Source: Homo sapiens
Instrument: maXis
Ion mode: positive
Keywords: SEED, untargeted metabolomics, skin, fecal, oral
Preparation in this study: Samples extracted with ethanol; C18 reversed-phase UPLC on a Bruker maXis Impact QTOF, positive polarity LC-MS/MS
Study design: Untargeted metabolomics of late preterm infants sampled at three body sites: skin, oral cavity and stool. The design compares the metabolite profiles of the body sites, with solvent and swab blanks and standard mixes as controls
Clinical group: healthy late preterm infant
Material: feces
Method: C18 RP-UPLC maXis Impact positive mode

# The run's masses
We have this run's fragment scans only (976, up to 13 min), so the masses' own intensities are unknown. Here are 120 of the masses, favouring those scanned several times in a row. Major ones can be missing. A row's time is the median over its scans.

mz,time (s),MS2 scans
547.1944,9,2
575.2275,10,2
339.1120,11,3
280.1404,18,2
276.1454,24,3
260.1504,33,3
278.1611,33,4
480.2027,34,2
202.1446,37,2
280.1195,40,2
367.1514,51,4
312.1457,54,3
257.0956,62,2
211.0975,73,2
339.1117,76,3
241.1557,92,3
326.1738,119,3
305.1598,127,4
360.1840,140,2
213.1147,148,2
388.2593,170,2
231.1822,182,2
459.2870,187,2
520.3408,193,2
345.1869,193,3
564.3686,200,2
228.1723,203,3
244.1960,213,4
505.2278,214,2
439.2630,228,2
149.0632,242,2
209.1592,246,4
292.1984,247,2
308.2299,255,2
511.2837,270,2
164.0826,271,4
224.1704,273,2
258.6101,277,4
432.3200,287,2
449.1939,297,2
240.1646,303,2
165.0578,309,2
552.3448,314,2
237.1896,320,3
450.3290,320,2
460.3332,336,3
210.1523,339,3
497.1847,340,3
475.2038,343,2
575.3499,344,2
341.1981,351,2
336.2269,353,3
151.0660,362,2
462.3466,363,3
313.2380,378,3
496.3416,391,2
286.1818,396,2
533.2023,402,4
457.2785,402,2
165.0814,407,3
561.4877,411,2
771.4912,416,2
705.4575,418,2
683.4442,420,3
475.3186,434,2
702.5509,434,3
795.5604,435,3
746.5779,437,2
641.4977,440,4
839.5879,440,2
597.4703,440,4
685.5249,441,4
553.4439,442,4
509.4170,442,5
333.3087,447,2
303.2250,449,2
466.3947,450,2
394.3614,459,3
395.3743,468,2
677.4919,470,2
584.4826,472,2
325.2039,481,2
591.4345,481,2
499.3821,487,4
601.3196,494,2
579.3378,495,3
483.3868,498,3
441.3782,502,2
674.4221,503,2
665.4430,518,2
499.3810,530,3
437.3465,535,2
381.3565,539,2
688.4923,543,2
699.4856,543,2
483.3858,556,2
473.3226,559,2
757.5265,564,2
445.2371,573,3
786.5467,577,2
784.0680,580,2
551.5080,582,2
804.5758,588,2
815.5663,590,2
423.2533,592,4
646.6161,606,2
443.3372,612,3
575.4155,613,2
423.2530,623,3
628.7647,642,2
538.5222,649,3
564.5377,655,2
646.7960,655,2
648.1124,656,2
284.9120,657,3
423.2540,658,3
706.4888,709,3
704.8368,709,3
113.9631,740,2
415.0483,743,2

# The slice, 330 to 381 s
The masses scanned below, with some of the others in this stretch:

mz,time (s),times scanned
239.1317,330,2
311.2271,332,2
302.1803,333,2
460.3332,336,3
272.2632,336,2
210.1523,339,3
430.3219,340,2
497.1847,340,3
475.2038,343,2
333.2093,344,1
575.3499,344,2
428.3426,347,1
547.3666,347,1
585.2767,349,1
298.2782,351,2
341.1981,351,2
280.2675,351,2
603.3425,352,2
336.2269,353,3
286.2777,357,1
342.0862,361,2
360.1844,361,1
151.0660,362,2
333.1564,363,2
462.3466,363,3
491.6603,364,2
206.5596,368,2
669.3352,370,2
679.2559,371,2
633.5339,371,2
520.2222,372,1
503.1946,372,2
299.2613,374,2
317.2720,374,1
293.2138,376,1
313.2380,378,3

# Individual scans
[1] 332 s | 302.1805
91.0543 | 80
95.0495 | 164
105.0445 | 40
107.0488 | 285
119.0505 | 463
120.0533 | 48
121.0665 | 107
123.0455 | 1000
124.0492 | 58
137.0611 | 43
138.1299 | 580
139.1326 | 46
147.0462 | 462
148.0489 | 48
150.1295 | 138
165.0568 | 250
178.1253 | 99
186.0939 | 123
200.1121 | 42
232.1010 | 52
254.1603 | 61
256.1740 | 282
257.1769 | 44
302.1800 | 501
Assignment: Precursor loses CH2O2 to 256.1740. By mass alone: 91.0543 C7H7+.

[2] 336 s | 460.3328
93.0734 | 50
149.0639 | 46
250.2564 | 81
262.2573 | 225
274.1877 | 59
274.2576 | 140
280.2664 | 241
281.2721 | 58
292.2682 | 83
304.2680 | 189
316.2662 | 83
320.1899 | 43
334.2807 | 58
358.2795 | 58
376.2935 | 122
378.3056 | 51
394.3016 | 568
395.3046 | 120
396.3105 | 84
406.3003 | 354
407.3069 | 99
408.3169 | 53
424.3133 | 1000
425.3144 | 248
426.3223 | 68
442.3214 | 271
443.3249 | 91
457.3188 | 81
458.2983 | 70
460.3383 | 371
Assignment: Precursor loses H2O to 442.3214, 3 H2O to 406.3003, C6H12O6 to 280.2664.

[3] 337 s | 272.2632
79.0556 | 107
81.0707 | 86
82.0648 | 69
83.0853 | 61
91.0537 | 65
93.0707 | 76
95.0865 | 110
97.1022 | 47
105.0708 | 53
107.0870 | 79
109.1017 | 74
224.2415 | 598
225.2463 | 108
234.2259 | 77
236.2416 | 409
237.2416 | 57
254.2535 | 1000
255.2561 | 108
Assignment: Precursor loses 2 H2O to 236.2416.

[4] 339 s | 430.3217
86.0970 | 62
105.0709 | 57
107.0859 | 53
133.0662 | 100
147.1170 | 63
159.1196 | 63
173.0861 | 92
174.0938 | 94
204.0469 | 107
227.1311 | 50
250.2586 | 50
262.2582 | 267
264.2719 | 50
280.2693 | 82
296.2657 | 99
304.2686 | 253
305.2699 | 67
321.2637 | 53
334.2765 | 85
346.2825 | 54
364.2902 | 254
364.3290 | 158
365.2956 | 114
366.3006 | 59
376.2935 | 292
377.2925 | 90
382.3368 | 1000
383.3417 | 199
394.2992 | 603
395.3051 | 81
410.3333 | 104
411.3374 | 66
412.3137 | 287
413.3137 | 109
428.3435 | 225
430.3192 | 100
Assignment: Precursor loses 2 H2O to 394.2992. By mass alone: 147.1170 C11H15+, 107.0859 C8H11+, 105.0709 C8H9+, 86.0970 C5H12N+.

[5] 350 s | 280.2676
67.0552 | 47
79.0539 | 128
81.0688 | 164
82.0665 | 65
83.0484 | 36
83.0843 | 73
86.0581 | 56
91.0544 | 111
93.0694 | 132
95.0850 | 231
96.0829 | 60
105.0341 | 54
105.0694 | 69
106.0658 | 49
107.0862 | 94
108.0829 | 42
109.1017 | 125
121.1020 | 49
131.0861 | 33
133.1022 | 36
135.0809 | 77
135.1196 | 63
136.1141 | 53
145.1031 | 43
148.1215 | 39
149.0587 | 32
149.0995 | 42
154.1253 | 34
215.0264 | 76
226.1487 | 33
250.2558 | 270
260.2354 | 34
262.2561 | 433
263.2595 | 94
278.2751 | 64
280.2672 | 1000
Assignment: Precursor loses H2O to 262.2561, CH2O to 250.2558. By mass alone: 79.0539 C6H7+, 67.0552 C5H7+.

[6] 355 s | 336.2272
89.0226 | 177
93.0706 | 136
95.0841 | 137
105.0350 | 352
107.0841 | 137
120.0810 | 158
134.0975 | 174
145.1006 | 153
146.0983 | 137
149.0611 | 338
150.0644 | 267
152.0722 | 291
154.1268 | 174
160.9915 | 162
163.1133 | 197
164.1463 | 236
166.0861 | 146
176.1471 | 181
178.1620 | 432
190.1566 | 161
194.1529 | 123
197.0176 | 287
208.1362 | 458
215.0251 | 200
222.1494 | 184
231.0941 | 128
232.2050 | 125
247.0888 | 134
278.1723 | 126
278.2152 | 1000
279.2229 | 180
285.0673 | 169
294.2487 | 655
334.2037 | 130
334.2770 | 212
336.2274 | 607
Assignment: By mass alone: 163.1133 C11H15O+, 134.0975 C9H12N+, 120.0810 C8H10N+, 93.0706 C7H9+, 89.0226 C3H5O3+. Possible markers: 120.0810 (phenylalanine immonium).

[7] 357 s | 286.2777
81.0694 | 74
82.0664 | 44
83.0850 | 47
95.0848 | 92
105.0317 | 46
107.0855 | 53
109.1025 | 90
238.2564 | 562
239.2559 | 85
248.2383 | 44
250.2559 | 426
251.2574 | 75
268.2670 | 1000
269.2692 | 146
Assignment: Best ion formula, uncertain: C17H36NO2+. A better scan would help confirm this.

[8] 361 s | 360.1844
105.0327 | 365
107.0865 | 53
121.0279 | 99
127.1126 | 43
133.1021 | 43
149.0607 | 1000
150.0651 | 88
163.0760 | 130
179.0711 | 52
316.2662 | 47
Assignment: Best ion formula, uncertain: C20H26NO5+. Estimated probability 0.53.
Fragment ions: 105.0327: C7H5O+; 107.0865: C8H11+; 121.0279: C7H5O2+; 127.1126: C8H15O+; 133.1021: C10H13+; 149.0607: C9H9O2+; 163.0760: C10H11O2+; 179.0711: C10H11O3+

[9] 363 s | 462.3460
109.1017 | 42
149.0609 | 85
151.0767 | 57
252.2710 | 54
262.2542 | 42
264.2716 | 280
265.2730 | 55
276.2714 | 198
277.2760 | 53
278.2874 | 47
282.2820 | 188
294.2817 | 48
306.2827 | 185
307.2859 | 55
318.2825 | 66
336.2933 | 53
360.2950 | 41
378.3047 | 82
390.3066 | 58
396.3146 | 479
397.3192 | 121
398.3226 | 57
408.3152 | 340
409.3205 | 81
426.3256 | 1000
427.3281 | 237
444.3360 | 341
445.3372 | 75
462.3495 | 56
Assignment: Precursor loses H2O to 444.3360, C6H12O6 to 282.2820. By mass alone: 151.0767 C9H11O2+.

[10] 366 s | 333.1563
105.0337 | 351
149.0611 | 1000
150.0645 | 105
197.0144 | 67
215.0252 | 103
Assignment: Best ion formula, uncertain: C16H21N4O4+. The call may need more than this one scan. Estimated probability 0.58.
Fragment ions: 105.0337: C7H5O+; 149.0611: C9H9O2+
Candidates for C16H20N4O4 [M+H]+, with the chance of each: 33% Glutaminyl-tryptophan, NC(=O)CCC(N)C(=O)NC(Cc1c[nH]c2ccccc12)C(=O)O; 67% something else

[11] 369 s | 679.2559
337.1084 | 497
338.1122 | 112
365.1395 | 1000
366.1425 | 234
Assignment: Candidate ion formulas, none certain: C38H40NaO10+ 0.09.

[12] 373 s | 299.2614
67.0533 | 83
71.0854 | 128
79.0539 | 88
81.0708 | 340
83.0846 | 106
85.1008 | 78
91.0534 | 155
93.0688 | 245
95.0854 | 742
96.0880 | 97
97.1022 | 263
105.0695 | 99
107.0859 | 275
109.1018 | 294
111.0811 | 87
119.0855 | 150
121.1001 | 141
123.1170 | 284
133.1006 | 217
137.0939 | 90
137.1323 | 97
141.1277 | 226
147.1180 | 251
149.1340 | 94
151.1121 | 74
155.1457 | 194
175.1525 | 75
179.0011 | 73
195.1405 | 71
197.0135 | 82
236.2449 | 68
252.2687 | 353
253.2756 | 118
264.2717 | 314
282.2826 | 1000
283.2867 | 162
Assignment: Best ion formula, uncertain: C18H35O3+. A better scan would help confirm this. Estimated probability 0.79.
Fragment ions: 67.0533: C5H7+; 71.0854: C5H11+; 79.0539: C6H7+; 81.0708: C6H9+; 83.0846: C6H11+; 85.1008: C6H13+; 91.0534: C7H7+; 93.0688: C7H9+; 95.0854: C7H11+; 97.1022: C7H13+; 105.0695: C8H9+; 107.0859: C8H11+; 109.1018: C8H13+; 111.0811: C7H11O+; 119.0855: C9H11+; 121.1001: C9H13+; 123.1170: C9H15+; 133.1006: C10H13+; 137.1323: C10H17+; 141.1277: C9H17O+; 147.1180: C11H15+; 151.1121: C10H15O+

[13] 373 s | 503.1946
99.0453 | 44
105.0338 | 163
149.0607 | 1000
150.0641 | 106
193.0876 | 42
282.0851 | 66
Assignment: C26H31O10+; most likely C26H30O10 as [M+H]+. No structure assigned. A better scan would help confirm this. Estimated probability 0.92.
Fragment ions: 99.0453: C5H7O2+; 105.0338: C7H5O+; 149.0607: C9H9O2+; 193.0876: C11H13O3+
Candidates for C26H30O10 [M+H]+, with the chance of each: 20% O=C(CCC(=O)OCCOCCOC(=O)c1ccccc1)OCCOCCOC(=O)c1ccccc1 (in silico); 80% something else

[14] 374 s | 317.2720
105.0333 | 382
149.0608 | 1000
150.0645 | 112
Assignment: C18H37O4+; most likely C18H36O4 as [M+H]+. No structure assigned.

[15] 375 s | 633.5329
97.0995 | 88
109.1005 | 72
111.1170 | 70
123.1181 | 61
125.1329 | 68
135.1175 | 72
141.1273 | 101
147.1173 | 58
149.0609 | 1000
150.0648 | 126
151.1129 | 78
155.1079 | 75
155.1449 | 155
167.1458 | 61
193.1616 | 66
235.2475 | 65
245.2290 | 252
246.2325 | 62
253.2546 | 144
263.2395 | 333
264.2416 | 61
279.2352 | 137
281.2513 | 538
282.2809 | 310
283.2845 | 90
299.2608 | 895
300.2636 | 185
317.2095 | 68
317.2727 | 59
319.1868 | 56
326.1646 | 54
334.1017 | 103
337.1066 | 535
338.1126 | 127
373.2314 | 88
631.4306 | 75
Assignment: Elutes with scan 14, and the two masses fit one molecule, C18H36O4, as [M+H]+ there and [2M+H]+ here. That would make the ion C36H73O8+.

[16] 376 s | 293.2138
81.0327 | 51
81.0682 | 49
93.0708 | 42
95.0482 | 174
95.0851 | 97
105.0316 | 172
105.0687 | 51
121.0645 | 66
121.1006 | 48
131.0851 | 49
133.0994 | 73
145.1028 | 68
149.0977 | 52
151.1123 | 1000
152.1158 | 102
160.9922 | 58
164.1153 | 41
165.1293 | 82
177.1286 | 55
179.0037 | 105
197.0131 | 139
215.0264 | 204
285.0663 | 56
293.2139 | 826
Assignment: Composition C18H29O3+; not identified further. A better scan would help confirm this. Estimated probability 0.97.
Fragment ions: 81.0327: C5H5O+; 93.0708: C7H9+; 95.0482: C6H7O+; 95.0851: C7H11+; 121.0645: C8H9O+; 121.1006: C9H13+; 131.0851: C10H11+; 151.1123: C10H15O+; 177.1286: C12H17O+; 293.2139: precursor
Candidates for C18H28O3 [M+H]+, with the chance of each: 6% FA 18:4+1O, CCC=CCC1C(=O)C=CC1CCCCCCCC(=O)O; 5% 8-[5-[(E)-hex-1-enyl]furan-2-yl]octanoic acid, CCCCC=Cc1ccc(CCCCCCCC(=O)O)o1; 89% something else

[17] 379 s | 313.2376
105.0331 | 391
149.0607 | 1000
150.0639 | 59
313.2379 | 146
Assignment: Best ion formula, uncertain: C18H33O4+. The call may need more than this one scan. Estimated probability 0.61.
Fragment ions: 105.0331: C7H5O+; 149.0607: C9H9O2+; 313.2379: precursor

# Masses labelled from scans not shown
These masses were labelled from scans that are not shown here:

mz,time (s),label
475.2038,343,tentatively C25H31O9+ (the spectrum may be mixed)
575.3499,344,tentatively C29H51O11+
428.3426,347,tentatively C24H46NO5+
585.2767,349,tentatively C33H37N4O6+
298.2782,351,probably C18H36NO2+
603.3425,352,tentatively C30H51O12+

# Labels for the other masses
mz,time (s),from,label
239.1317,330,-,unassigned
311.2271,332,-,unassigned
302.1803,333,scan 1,unassigned
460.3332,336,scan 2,unassigned
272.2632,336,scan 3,unassigned
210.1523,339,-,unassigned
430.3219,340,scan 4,unassigned
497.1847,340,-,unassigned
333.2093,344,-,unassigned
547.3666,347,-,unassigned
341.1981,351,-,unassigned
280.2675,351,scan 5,unassigned
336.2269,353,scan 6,unassigned
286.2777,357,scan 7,tentatively C17H36NO2+
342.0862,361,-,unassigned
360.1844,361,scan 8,tentatively C20H26NO5+
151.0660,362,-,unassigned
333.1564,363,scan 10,tentatively C16H21N4O4+
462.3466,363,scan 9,unassigned
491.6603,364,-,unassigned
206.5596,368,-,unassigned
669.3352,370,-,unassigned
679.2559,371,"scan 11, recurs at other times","unassigned (perhaps background, or a peak's tail)"
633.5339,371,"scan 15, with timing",probably [2M+H]+ of the molecule that gives 317.2720 (C18H36O4)
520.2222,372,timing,probably [M+NH4]+ of the molecule that gives 503.1946 (C26H30O10)
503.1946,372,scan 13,probably C26H30O10 [M+H]+
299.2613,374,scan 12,tentatively C18H35O3+
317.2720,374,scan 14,probably C18H36O4 [M+H]+
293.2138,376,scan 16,probably C18H29O3+
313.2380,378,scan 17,tentatively C18H33O4+

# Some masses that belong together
- At 372 s, 2 masses probably come from one molecule, C26H30O10: 503.1946 [M+H]+ and 520.2222 [M+NH4]+.
- At 374 s, 2 masses probably come from one molecule, C18H36O4: 317.2720 [M+H]+ and 633.5339 [2M+H]+.